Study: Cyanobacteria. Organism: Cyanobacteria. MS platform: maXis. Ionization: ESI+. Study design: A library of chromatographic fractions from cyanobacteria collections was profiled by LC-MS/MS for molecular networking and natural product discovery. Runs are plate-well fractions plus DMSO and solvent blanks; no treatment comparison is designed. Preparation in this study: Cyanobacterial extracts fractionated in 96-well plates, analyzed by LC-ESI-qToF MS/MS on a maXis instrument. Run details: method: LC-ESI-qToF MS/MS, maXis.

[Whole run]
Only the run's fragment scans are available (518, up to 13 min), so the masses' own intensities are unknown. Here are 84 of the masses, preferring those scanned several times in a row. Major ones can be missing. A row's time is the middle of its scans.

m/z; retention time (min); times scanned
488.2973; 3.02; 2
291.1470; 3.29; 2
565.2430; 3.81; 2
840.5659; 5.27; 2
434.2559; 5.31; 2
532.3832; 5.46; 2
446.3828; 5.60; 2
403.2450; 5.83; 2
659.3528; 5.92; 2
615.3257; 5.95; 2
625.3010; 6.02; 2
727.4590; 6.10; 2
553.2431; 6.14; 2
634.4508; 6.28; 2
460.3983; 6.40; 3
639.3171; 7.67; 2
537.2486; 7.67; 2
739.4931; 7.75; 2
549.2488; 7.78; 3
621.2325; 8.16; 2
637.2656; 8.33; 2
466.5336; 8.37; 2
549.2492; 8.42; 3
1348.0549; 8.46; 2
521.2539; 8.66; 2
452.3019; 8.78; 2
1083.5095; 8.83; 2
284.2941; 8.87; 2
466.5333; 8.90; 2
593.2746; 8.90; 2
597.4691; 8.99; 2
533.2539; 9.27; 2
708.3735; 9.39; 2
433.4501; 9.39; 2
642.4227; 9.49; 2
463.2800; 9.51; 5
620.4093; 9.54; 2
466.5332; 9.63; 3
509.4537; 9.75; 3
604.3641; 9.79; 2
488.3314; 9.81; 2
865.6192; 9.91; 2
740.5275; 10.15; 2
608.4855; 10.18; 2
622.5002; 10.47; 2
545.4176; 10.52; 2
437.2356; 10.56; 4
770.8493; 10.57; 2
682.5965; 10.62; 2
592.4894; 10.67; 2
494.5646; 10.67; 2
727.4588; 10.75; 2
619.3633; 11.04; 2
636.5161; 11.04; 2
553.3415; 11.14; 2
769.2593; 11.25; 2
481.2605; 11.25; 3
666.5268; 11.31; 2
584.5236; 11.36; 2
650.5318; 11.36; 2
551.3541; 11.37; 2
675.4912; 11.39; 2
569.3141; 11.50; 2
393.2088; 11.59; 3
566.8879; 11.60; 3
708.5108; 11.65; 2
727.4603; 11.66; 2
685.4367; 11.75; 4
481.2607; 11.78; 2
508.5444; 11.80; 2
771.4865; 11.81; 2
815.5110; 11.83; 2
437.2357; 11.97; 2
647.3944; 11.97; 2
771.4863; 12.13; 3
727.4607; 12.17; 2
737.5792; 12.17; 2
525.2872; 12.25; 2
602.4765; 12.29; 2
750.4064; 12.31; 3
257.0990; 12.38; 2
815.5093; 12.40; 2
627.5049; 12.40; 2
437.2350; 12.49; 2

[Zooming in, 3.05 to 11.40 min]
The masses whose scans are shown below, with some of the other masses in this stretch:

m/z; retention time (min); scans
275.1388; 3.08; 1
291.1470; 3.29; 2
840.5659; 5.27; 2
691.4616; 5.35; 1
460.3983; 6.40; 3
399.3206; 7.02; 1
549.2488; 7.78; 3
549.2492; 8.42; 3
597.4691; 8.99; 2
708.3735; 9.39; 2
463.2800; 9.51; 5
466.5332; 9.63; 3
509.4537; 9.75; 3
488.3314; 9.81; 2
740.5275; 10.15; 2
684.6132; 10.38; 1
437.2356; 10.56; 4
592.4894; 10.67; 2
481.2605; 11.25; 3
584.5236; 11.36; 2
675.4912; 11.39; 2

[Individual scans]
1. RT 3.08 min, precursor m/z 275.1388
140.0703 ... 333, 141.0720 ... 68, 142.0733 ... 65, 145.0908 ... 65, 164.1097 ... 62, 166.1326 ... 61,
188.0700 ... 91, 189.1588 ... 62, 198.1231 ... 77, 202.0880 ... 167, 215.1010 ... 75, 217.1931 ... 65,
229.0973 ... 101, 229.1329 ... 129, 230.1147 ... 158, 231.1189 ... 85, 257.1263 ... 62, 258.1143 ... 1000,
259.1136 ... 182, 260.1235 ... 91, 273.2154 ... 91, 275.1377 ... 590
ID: Tentative composition C15H19N2O3+.

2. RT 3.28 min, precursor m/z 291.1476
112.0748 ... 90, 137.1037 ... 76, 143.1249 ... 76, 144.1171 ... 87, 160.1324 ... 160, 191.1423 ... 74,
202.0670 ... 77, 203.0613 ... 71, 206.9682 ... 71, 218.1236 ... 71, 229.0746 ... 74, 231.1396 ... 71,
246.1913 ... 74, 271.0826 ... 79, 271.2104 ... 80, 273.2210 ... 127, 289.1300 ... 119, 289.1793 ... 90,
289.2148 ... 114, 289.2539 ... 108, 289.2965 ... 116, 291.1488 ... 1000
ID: Tentative composition C17H20N2NaO+. This ion alone may not settle the call.

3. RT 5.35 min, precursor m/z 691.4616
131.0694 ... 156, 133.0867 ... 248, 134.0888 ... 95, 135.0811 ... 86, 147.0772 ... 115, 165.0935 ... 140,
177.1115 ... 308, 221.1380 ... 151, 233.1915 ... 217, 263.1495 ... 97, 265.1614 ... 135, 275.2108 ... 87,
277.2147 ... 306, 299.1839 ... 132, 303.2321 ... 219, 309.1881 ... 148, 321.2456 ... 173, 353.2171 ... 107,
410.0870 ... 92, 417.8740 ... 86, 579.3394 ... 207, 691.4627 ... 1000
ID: [M+H]+ of C36H66O12; a weak lead is Octoxynol-11, CC(C)(C)CC(C)(C)c1ccc(OCCOCCOCCOCCOCCOCCOCCOCCOCCOCCOCCO)cc1 or something close to it.
Structure candidates for C36H66O12 [M+H]+, most likely first: Octoxynol-11, CC(C)(C)CC(C)(C)c1ccc(OCCOCCOCCOCCOCCOCCOCCOCCOCCOCCOCCO)cc1: 22%; CCCCCCCCc1ccc(OCCOCCOCCOCCOCCOCCOCCOCCOCCOCCOCCO)cc1: 11%; something else: 67%

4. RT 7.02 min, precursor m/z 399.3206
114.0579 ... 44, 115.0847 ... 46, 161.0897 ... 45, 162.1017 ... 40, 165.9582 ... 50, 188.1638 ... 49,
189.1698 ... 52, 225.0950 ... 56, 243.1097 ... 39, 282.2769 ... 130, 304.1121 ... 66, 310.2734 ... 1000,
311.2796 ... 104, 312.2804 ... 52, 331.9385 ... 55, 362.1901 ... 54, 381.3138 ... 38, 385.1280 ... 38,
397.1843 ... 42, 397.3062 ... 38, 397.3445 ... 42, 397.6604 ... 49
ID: Tentative composition C22H43N2O4+.
Structure candidates for C22H42N2O4 [M+H]+, most likely first: 2-[3-(hexadecanoylamino)propanoylamino]propanoic acid, CCCCCCCCCCCCCCCC(=O)NCCC(=O)NC(C)C(=O)O: 15%; something else: 85%

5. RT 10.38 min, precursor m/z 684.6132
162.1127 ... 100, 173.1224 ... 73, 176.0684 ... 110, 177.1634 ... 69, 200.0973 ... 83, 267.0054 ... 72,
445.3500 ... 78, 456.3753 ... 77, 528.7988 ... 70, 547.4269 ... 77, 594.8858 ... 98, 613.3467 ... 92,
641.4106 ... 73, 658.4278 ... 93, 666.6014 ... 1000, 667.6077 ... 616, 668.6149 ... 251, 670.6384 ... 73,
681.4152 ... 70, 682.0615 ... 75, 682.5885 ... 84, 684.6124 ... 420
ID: Tentative composition C41H82NO6+.

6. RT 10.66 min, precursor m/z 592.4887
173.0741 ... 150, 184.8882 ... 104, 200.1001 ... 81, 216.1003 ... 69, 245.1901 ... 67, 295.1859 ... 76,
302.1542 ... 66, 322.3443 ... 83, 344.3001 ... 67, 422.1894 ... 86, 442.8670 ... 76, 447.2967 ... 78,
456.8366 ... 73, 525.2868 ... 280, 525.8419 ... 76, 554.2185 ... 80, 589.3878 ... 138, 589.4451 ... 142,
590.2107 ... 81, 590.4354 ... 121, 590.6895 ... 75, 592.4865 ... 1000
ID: Tentative composition C34H67NNaO5+. This ion alone may not settle the call.

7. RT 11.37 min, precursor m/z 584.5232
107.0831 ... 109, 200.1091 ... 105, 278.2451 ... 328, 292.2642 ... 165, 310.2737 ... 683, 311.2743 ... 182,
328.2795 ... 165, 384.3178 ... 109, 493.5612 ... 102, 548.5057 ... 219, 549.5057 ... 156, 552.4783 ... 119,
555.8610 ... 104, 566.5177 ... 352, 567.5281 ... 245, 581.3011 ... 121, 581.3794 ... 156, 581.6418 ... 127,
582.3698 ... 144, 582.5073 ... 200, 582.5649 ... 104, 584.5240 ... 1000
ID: Tentative composition C35H70NO5+.

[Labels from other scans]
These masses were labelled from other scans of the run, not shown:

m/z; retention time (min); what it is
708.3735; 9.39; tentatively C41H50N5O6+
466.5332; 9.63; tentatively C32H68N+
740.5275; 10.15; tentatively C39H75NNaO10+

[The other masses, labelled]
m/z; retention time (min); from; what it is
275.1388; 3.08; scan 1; tentatively C15H19N2O3+
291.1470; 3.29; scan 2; tentatively C17H20N2NaO+
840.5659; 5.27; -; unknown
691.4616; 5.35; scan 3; tentatively Octoxynol-11 or an isomer, C36H66O12 [M+H]+, usually a lab contaminant
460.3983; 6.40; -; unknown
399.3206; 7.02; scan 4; tentatively C22H43N2O4+
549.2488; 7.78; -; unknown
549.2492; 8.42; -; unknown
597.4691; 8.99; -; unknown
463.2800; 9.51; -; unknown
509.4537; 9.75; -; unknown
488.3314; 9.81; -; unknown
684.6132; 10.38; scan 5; tentatively C41H82NO6+
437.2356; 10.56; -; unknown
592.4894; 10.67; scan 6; tentatively C34H67NNaO5+
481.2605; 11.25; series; probably an ethoxylated polymer, one of a series 44.026 Da apart in neutral mass
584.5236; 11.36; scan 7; tentatively C35H70NO5+
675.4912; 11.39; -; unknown